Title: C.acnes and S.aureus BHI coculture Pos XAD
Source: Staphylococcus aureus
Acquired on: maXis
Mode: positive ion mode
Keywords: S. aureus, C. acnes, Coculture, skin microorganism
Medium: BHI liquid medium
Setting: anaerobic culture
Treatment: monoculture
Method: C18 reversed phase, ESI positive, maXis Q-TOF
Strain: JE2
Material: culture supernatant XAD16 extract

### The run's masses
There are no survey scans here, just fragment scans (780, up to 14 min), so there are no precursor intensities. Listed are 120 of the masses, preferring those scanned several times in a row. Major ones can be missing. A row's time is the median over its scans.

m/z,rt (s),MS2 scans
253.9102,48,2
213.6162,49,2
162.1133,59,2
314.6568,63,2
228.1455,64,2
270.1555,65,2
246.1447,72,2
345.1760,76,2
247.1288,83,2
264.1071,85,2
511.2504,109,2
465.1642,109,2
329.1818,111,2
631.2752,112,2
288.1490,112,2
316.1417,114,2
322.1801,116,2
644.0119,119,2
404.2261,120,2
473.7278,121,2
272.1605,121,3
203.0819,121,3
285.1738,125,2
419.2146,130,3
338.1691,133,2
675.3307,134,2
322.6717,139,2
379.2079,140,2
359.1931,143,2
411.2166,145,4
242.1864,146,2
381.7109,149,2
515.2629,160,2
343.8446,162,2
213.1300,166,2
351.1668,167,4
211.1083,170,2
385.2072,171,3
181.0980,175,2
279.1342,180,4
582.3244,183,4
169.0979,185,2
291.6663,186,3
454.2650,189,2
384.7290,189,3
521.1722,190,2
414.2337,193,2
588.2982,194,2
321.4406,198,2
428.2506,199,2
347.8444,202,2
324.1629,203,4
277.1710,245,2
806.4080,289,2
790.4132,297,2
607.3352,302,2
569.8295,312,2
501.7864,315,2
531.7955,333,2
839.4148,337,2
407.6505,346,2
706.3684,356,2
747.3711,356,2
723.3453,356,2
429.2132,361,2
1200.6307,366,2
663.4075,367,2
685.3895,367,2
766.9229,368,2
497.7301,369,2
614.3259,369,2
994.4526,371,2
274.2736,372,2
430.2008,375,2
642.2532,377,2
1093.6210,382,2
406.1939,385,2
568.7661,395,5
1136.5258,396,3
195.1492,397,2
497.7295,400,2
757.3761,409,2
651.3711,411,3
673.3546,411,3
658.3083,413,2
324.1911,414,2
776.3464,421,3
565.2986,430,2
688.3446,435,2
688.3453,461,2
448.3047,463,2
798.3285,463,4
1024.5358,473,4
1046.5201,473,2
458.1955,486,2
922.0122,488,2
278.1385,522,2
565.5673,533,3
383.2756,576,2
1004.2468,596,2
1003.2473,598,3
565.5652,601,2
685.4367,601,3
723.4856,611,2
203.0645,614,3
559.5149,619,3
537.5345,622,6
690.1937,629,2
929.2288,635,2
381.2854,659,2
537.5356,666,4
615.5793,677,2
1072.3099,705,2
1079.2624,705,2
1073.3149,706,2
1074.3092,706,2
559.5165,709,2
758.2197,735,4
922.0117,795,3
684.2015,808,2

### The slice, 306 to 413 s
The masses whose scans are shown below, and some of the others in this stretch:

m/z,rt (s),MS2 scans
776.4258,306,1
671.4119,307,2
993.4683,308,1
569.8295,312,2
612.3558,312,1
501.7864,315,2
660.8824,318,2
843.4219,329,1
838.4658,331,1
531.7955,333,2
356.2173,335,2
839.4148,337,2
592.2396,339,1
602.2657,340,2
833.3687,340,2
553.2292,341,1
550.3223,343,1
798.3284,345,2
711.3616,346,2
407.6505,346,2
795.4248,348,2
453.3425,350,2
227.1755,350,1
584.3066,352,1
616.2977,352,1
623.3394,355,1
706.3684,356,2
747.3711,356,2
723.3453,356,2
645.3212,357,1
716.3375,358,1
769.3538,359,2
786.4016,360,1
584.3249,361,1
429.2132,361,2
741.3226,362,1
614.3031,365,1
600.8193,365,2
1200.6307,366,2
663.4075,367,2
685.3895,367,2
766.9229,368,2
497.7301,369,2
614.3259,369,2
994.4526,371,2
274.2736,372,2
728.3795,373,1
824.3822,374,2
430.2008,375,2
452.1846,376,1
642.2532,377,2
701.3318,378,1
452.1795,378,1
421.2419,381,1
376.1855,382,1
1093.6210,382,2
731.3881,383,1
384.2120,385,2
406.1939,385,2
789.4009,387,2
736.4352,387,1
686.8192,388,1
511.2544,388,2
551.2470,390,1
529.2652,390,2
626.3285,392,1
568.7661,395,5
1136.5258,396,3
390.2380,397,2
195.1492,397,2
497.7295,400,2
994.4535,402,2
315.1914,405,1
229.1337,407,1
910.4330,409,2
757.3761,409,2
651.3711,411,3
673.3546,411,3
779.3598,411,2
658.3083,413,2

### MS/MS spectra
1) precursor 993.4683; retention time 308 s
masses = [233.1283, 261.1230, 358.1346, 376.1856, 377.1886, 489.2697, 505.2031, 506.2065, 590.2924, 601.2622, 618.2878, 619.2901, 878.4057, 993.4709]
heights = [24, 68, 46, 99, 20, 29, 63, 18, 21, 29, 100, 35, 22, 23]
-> Ion C47H65N10O14+, likely [M+H]+ of C47H64N10O14; structure open. Estimated probability 0.82.
Peak formulas, by exact mass:
  m/z 993.4709 C47H65N10O14+ precursor
  m/z 261.1230 C14H17N2O3+
  m/z 233.1283 C13H17N2O2+

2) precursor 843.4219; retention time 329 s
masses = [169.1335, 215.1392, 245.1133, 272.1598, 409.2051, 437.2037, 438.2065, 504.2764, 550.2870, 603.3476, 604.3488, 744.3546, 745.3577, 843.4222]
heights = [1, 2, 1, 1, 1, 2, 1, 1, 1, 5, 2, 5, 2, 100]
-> Ion C38H60N8NaO12+, likely [M+Na]+ of C38H60N8O12; structure open. This ion alone may not settle the call. Estimated probability 0.84.
Peak formulas, by exact mass:
  m/z 843.4222 C38H60N8NaO12+ precursor
  m/z 169.1335 C9H17N2O+

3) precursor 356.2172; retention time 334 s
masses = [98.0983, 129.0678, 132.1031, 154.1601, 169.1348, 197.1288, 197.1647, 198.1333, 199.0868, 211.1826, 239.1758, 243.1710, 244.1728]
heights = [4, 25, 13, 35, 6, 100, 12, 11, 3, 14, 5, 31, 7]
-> Tentative composition C17H30N3O5+. A better scan would help confirm this. Estimated probability 0.86.
Peak formulas, by exact mass:
  m/z 243.1710 C12H23N2O3+
  m/z 239.1758 C13H23N2O2+
  m/z 197.1647 C11H21N2O+
  m/z 197.1288 C10H17N2O2+

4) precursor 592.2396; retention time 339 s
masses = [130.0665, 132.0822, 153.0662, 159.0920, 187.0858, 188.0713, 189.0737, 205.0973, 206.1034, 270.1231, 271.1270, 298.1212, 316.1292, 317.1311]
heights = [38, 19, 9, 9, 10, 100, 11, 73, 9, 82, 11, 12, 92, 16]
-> Tentative composition C30H34N5O8+. Estimated probability 0.57.
Peak formulas, by exact mass:
  m/z 316.1292 C16H18N3O4+
  m/z 298.1212 C21H16NO+
  m/z 270.1231 C15H16N3O2+
  m/z 205.0973 C11H13N2O2+
  m/z 187.0858 C11H11N2O+
  m/z 159.0920 C10H11N2+
  m/z 153.0662 C7H9N2O2+
Candidates, with the chance of each:
  O=C(O)CCC(NC(=O)C(Cc1c[nH]c2ccccc12)NC(=O)C1CCC(=O)N1)C(=O)NC(Cc1ccccc1)C(=O)O as [M+H]+ (in silico) 0.06
  NC(CCC(=O)O)C(=O)NC(Cc1c[nH]c2ccccc12)C(=O)NC(CCC(=O)O)C(=O)NC(Cc1ccccc1)C(=O)O as [M+H-H2O]+ (in silico) 0.04
  something else 0.90

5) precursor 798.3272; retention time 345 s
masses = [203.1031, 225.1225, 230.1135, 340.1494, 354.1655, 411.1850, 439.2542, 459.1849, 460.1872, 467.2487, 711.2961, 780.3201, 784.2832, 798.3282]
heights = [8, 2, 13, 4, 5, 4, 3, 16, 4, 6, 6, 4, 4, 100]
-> Tentative composition C35H49N7NaO13+. Estimated probability 0.51.
Peak formulas, by exact mass:
  m/z 798.3282 C35H49N7NaO13+ precursor
  m/z 225.1225 C11H17N2O3+

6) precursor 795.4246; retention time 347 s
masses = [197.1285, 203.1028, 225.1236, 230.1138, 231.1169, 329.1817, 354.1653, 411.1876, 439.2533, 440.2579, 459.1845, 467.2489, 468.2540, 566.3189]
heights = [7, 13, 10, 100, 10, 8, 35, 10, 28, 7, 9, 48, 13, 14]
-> Ion C36H59N8O12+, likely [M+H]+ of C36H58N8O12; structure open. Estimated probability 0.79.
Peak formulas, by exact mass:
  m/z 225.1236 C11H17N2O3+
  m/z 197.1285 C10H17N2O2+
Candidates for C36H58N8O12 [M+H]+, with the chance of each:
  CCC(C)C(NC(=O)C(CCC(=O)O)NC(=O)C(CC(C)C)NC(=O)C1CCC(=O)N1)C(=O)NC(C(=O)N1CCCC1C(=O)NC(CC(N)=O)C(=O)O)C(C)C (in silico) 0.08
  CCC(C)C(NC(=O)C1CCC(=O)N1)C(=O)NC(CCC(=O)O)C(=O)NC(C(=O)NC(C(=O)N1CCCC1C(=O)NC(CC(N)=O)C(=O)O)C(C)C)C(C)CC (in silico) 0.03
  something else 0.89

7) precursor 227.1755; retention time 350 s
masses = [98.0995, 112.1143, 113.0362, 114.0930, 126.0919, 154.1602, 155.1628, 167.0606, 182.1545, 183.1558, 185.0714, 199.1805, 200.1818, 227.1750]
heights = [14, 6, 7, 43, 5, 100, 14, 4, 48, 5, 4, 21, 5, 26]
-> Tentative composition C12H23N2O2+. The call may need more than this one scan.

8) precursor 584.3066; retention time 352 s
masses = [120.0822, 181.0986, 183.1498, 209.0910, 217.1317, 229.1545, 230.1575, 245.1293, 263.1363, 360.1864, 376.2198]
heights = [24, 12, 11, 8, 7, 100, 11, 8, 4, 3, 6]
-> Ion C30H42N5O7+, likely [M+H]+ of C30H41N5O7; structure open. Estimated probability 0.90. Class: Polypeptides.
Peak formulas, by exact mass:
  m/z 229.1545 C11H21N2O3+
  m/z 209.0910 C10H13N2O3+

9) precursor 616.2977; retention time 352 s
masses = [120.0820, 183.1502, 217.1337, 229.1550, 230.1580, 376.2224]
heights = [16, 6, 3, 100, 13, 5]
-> Ion C30H42N5O9+, likely [M+H]+ of C30H41N5O9; structure open. Estimated probability 0.82.
Peak formulas, by exact mass:
  m/z 376.2224 C20H30N3O4+
  m/z 229.1550 C11H21N2O3+
Candidates for C30H41N5O9 [M+H]+, with the chance of each:
  CCC(C)C(NC(=O)C1CCCN1C(=O)C(Cc1ccccc1)NC(=O)C(CCC(=O)O)NC(=O)C1CCC(=O)N1)C(=O)O (in silico) 0.07
  CC(C)CC(NC(=O)C1CCCN1C(=O)C(Cc1ccccc1)NC(=O)C(CCC(=O)O)NC(=O)C1CCC(=O)N1)C(=O)O (in silico) 0.04
  something else 0.89

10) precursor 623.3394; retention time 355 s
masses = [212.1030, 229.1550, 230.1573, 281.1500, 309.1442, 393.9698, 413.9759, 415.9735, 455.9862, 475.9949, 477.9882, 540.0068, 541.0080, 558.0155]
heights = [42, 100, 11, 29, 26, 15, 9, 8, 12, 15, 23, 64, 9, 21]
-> Ion C29H47N6O9+, likely [M+H]+ of C29H46N6O9; structure open. This ion alone may not settle the call. Estimated probability 0.70.
Peak formulas, by exact mass:
  m/z 229.1550 C11H21N2O3+
  m/z 212.1030 C9H14N3O3+

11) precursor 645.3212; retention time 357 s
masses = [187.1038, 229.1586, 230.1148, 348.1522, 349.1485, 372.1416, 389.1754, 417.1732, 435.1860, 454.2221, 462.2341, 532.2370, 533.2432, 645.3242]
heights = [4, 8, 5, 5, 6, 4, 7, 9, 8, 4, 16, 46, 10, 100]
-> Elutes with scan 10, and the two masses fit one molecule, C29H46N6O9, as [M+H]+ there and [M+Na]+ here. So this ion is probably C29H46N6NaO9+.
Peak formulas, by exact mass:
  m/z 645.3242 C29H46N6NaO9+ precursor
  m/z 454.2221 C26H32NO6+
  m/z 230.1148 C12H17NNaO2+
  m/z 229.1586 C16H21O+
  m/z 187.1038 C6H16N2NaO3+

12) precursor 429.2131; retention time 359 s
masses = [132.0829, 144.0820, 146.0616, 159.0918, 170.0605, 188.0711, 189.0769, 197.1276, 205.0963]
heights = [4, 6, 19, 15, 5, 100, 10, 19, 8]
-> Ion C22H29N4O5+, likely [M+H]+ of C22H28N4O5; structure open. Estimated probability 0.85.
Peak formulas, by exact mass:
  m/z 205.0963 C11H13N2O2+
  m/z 197.1276 C10H17N2O2+
  m/z 188.0711 C11H10NO2+
  m/z 170.0605 C11H8NO+
  m/z 159.0918 C10H11N2+

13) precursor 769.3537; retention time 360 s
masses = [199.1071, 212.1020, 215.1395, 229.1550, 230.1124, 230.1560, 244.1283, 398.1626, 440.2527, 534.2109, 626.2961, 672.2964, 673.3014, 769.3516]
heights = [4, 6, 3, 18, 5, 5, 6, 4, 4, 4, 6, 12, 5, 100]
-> Ion C39H50N6NaO9+, likely [M+Na]+ of C39H50N6O9; structure open. This ion alone may not settle the call. Estimated probability 0.70.
Peak formulas, by exact mass:
  m/z 769.3516 C39H50N6NaO9+ precursor
  m/z 244.1283 C10H18N3O4+
  m/z 230.1124 C9H16N3O4+
  m/z 212.1020 C9H14N3O3+
  m/z 199.1071 C9H15N2O3+

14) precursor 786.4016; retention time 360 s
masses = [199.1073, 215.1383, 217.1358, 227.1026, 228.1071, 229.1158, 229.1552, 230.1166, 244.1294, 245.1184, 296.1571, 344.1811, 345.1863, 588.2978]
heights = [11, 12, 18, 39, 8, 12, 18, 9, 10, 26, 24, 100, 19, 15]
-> Ion C38H56N7O11+, likely [M+H]+ of C38H55N7O11; structure open. Estimated probability 0.79.
Peak formulas, by exact mass:
  m/z 230.1166 C14H16NO2+
  m/z 229.1552 C11H21N2O3+
  m/z 229.1158 C8H15N5O3+•
  m/z 215.1383 C10H19N2O3+
  m/z 199.1073 C9H15N2O3+

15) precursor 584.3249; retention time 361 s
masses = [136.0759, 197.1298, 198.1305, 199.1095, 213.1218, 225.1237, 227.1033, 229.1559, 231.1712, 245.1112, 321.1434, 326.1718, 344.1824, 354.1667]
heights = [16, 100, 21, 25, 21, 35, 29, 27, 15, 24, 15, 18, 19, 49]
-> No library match. Formula: undetermined. Small ions: 136.0759 C8H10NO+. Possible markers: 136.0759 (tyrosine immonium).

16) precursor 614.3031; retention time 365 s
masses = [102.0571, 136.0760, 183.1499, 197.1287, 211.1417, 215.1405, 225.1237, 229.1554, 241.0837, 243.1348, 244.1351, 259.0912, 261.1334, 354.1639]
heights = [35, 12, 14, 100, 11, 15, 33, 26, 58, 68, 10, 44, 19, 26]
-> Tentative composition C27H44N5O11+. A better scan would help confirm this. Estimated probability 0.86.
Peak formulas, by exact mass:
  m/z 354.1639 C16H24N3O6+
  m/z 259.0912 C10H15N2O6+
  m/z 243.1348 C14H17N3O+•
  m/z 229.1554 C14H19N3+•
  m/z 225.1237 C11H17N2O3+
  m/z 215.1405 C13H17N3+•
  m/z 211.1417 C9H17N5O+•
  m/z 197.1287 C10H17N2O2+
  m/z 136.0760 C8H10NO+

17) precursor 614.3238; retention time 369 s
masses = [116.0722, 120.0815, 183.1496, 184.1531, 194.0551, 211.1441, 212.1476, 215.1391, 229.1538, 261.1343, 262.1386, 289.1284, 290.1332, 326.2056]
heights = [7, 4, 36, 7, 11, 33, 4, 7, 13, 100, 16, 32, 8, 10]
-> Tentative composition C30H44N7O7+. Estimated probability 0.57.
Peak formulas, by exact mass:
  m/z 261.1343 C13H17N4O2+
  m/z 229.1538 C11H21N2O3+
  m/z 215.1391 C10H19N2O3+
  m/z 211.1441 C11H19N2O2+
  m/z 194.0551 C8H8N3O3+
  m/z 183.1496 C10H19N2O+

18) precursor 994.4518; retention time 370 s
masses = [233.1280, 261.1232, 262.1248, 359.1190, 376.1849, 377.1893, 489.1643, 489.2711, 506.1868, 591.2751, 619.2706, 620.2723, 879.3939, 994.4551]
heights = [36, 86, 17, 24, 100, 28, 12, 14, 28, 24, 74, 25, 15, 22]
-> Tentative composition C47H64N9O15+. Estimated probability 0.61.
Peak formulas, by exact mass:
  m/z 994.4551 C47H64N9O15+ precursor
  m/z 261.1232 C14H17N2O3+
  m/z 233.1280 C13H17N2O2+

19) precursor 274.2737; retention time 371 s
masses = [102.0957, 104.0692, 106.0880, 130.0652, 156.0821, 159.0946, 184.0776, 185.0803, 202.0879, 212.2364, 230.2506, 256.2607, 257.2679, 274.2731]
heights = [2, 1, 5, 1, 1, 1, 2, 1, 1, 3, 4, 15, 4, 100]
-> The ion is C16H36NO2+. A better scan would help confirm this.

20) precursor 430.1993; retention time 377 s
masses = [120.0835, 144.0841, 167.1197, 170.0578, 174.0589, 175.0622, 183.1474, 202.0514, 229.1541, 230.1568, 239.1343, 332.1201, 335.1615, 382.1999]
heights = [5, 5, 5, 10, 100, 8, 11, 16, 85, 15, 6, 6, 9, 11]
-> Ion C19H32N3O6S+, likely [M+H]+ of C19H31N3O6S; structure open.

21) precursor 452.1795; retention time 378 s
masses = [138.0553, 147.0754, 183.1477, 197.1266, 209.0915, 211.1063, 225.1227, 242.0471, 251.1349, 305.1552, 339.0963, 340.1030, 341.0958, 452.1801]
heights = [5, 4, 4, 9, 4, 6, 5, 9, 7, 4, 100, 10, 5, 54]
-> Elutes with scan 20, and the two masses fit one molecule, C19H31N3O6S, as [M+H]+ there and [M+Na]+ here. So this ion is probably C19H31N3NaO6S+.
Peak formulas, by exact mass:
  m/z 452.1801 C19H31N3NaO6S+ precursor
  m/z 340.1030 C13H21N2NaO5S+•
  m/z 339.0963 C13H20N2NaO5S+
  m/z 251.1349 C11H20N2NaO3+
  m/z 242.0471 C10H12NO4S+
  m/z 225.1227 C11H17N2O3+
  m/z 211.1063 C10H15N2O3+
  m/z 209.0915 C10H13N2O3+
  m/z 183.1477 C10H19N2O+
  m/z 147.0754 C5H11N2O3+
  m/z 138.0553 C7H8NO2+

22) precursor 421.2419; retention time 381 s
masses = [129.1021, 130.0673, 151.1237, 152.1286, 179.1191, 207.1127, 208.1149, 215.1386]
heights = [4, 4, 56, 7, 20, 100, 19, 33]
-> Ion C21H33N4O5+, likely [M+H]+ of C21H32N4O5; structure open. Estimated probability 0.81. Class: Carboxylic acids and derivatives.
Peak formulas, by exact mass:
  m/z 215.1386 C10H19N2O3+
  m/z 207.1127 C11H15N2O2+

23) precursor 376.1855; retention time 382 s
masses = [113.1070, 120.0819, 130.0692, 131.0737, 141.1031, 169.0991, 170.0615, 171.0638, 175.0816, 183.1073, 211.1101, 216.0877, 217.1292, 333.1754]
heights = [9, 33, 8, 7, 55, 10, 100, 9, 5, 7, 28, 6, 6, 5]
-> Tentative composition C19H26N3O5+. A better scan would help confirm this.

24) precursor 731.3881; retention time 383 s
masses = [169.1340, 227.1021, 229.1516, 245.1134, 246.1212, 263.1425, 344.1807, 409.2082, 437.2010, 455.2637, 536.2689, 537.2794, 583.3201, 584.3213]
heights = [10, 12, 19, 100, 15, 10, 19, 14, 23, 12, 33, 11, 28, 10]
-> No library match. Formula: undetermined. Small ions: 169.1340 C9H17N2O+.

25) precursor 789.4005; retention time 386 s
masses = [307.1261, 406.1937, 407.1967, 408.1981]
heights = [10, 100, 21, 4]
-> Tentative composition C36H58N6NaO12+. Estimated probability 0.51.

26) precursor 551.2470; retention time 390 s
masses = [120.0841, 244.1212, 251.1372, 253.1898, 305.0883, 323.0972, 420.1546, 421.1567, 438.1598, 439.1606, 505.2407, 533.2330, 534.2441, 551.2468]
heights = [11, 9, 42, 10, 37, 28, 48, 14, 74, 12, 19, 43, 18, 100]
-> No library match. Ranked ion formulas (unconfirmed): C27H34F3N4O5+, score 0.11. Precursor loses CH2O2 to 505.2407.

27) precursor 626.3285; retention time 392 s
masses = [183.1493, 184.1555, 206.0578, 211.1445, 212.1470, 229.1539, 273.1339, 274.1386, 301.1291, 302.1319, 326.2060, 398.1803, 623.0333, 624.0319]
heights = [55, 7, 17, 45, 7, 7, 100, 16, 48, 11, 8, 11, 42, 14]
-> Ion C31H44N7O7+, likely [M+H]+ of C31H43N7O7; structure open. Estimated probability 0.85.
Peak formulas, by exact mass:
  m/z 398.1803 C20H24N5O4+
  m/z 229.1539 C11H21N2O3+
  m/z 211.1445 C11H19N2O2+
  m/z 183.1493 C10H19N2O+

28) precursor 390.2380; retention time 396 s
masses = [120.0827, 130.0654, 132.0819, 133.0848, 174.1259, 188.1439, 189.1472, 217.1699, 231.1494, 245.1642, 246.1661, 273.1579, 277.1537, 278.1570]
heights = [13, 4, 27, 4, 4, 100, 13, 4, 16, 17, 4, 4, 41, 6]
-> Tentative composition C21H32N3O4+. Estimated probability 0.78.
Peak formulas, by exact mass:
  m/z 277.1537 C15H21N2O3+
  m/z 245.1642 C15H21N2O+
  m/z 231.1494 C14H19N2O+
  m/z 188.1439 C13H18N+
  m/z 130.0654 C9H8N+

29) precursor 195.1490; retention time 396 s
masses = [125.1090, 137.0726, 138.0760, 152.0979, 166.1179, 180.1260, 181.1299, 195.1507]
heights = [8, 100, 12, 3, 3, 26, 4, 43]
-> The ion is C11H19N2O+. A better scan would help confirm this. Much of the strong signal is not assigned to this ion.

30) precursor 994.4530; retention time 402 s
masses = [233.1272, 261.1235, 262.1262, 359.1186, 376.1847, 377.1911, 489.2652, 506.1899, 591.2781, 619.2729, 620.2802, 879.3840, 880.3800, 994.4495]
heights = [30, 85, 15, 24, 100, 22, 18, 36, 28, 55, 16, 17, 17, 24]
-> Tentative composition C47H64N9O15+. Estimated probability 0.61.
Peak formulas, by exact mass:
  m/z 994.4495 C47H64N9O15+ precursor
  m/z 261.1235 C14H17N2O3+
  m/z 233.1272 C13H17N2O2+

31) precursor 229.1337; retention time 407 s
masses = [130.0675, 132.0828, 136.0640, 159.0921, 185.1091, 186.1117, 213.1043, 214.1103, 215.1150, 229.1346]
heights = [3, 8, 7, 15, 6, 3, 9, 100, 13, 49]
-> Ion C14H17N2O+, likely [M+H]+ of C14H16N2O; structure open. A better scan would help confirm this. Estimated probability 0.85.
Peak formulas, by exact mass:
  m/z 229.1346 C14H17N2O+ precursor
  m/z 214.1103 C13H14N2O+•
  m/z 159.0921 C10H11N2+
Candidates for C14H16N2O [M+H]+, with the chance of each:
  Aureusimine B, CC(C)c1ncc(Cc2ccccc2)[nH]c1=O 0.25
  something else 0.75

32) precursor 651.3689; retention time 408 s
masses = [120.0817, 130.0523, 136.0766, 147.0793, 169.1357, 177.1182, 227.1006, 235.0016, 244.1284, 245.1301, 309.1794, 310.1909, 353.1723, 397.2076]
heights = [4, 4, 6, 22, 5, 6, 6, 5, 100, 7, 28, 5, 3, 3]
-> Ion C31H51N6O9+, likely [M+H]+ of C31H50N6O9; structure open. Estimated probability 0.88.
Peak formulas, by exact mass:
  m/z 310.1909 C19H24N3O+
  m/z 244.1284 C10H18N3O4+
  m/z 147.0793 C10H11O+

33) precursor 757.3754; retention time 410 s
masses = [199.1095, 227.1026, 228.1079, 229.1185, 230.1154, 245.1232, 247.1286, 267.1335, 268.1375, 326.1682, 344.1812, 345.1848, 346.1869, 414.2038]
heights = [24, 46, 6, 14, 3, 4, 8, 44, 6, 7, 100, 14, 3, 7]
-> Tentative composition C37H53N6O11+. Estimated probability 0.78.
Peak formulas, by exact mass:
  m/z 414.2038 C27H28NO3+
  m/z 344.1812 C15H26N3O6+
  m/z 199.1095 C12H13N3+•

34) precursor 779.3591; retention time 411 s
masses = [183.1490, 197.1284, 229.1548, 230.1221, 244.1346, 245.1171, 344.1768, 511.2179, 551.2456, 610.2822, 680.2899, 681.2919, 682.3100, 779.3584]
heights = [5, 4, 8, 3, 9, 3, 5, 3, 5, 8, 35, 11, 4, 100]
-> Tentative composition C37H52N6NaO11+. This ion alone may not settle the call. Estimated probability 0.68.
Peak formulas, by exact mass:
  m/z 779.3584 C37H52N6NaO11+ precursor
  m/z 245.1171 C15H17O3+
  m/z 230.1221 C6H17N5NaO3+
  m/z 183.1490 C10H19N2O+

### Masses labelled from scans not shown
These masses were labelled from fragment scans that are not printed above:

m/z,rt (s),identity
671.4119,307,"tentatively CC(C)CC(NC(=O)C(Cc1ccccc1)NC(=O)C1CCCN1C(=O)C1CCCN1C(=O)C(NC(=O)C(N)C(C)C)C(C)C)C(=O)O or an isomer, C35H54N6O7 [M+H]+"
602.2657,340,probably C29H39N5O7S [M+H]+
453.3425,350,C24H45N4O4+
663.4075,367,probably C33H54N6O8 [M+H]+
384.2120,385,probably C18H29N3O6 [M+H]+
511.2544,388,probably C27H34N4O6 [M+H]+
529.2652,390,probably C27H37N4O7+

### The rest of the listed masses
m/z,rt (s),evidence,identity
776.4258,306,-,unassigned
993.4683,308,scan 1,probably C47H64N10O14 [M+H]+
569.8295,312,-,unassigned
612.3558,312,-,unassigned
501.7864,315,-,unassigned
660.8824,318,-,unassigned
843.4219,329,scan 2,probably C38H60N8O12 [M+Na]+
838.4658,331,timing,probably [M+NH4]+ of the molecule that gives 843.4219 (C38H60N8O12)
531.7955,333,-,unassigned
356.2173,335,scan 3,tentatively C17H30N3O5+
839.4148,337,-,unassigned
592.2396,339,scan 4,tentatively C30H34N5O8+
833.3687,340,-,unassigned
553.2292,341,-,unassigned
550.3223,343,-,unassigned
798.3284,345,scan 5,tentatively C35H49N7NaO13+
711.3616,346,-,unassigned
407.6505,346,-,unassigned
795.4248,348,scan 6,probably C36H58N8O12 [M+H]+
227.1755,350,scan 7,tentatively C12H23N2O2+
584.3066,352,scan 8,probably C30H41N5O7 [M+H]+
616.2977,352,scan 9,probably C30H41N5O9 [M+H]+
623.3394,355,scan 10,probably C29H46N6O9 [M+H]+
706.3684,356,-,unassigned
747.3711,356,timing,probably [M+H]+ of the molecule that gives 769.3538 (C39H50N6O9)
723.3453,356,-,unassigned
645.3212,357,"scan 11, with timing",probably [M+Na]+ of the molecule that gives 623.3394 (C29H46N6O9)
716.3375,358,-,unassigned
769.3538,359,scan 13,probably C39H50N6O9 [M+Na]+
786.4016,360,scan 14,probably C38H55N7O11 [M+H]+
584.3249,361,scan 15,unassigned
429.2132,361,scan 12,probably C22H28N4O5 [M+H]+
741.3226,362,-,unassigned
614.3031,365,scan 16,tentatively C27H44N5O11+
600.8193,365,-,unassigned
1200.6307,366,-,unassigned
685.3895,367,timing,probably [M+Na]+ of the molecule that gives 663.4075 (C33H54N6O8)
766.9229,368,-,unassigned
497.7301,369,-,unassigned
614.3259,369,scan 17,tentatively C30H44N7O7+
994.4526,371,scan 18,tentatively C47H64N9O15+
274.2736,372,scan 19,probably C16H36NO2+
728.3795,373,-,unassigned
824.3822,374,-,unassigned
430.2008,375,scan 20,probably C19H31N3O6S [M+H]+
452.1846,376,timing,probably [M+Na]+ of the molecule that gives 430.2008 (C19H31N3O6S)
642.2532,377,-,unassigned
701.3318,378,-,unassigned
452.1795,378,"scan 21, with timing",probably [M+Na]+ of the molecule that gives 430.2008 (C19H31N3O6S)
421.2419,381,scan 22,probably C21H32N4O5 [M+H]+
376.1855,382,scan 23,tentatively C19H26N3O5+
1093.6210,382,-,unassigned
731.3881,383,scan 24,unassigned
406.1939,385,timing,probably [M+Na]+ of the molecule that gives 384.2120 (C18H29N3O6)
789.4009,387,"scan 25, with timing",probably [2M+Na]+ of the molecule that gives 384.2120 (C18H29N3O6)
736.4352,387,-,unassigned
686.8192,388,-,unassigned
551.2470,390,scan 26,unassigned
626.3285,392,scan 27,probably C31H43N7O7 [M+H]+
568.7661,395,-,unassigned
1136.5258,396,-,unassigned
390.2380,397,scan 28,tentatively C21H32N3O4+
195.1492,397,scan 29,probably C11H19N2O+ (the spectrum may be mixed)
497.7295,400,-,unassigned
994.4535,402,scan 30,tentatively C47H64N9O15+
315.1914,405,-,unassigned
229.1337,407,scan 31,probably C14H16N2O [M+H]+
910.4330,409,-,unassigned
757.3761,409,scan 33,tentatively C37H53N6O11+
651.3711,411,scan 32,probably C31H50N6O9 [M+H]+
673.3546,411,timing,probably [M+Na]+ of the molecule that gives 651.3711 (C31H50N6O9)
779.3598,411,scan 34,tentatively C37H52N6NaO11+
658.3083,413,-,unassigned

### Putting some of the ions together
- At 329 s, 2 masses probably come from one molecule, C38H60N8O12: 843.4219 [M+Na]+ and 838.4658 [M+NH4]+.
- At 355 s, 2 masses probably come from one molecule, C29H46N6O9: 623.3394 [M+H]+ and 645.3212 [M+Na]+.
- At 359 s, 2 masses probably come from one molecule, C39H50N6O9: 769.3538 [M+Na]+ and 747.3711 [M+H]+.
- At 367 s, 2 masses probably come from one molecule, C33H54N6O8: 663.4075 [M+H]+ and 685.3895 [M+Na]+.
- At 375 s, 3 masses probably come from one molecule, C19H31N3O6S: 430.2008 [M+H]+, 452.1795 [M+Na]+ and 452.1846 [M+Na]+.
- At 385 s, 3 masses probably come from one molecule, C18H29N3O6: 384.2120 [M+H]+, 406.1939 [M+Na]+ and 789.4009 [2M+Na]+.
- At 411 s, 2 masses probably come from one molecule, C31H50N6O9: 651.3711 [M+H]+ and 673.3546 [M+Na]+.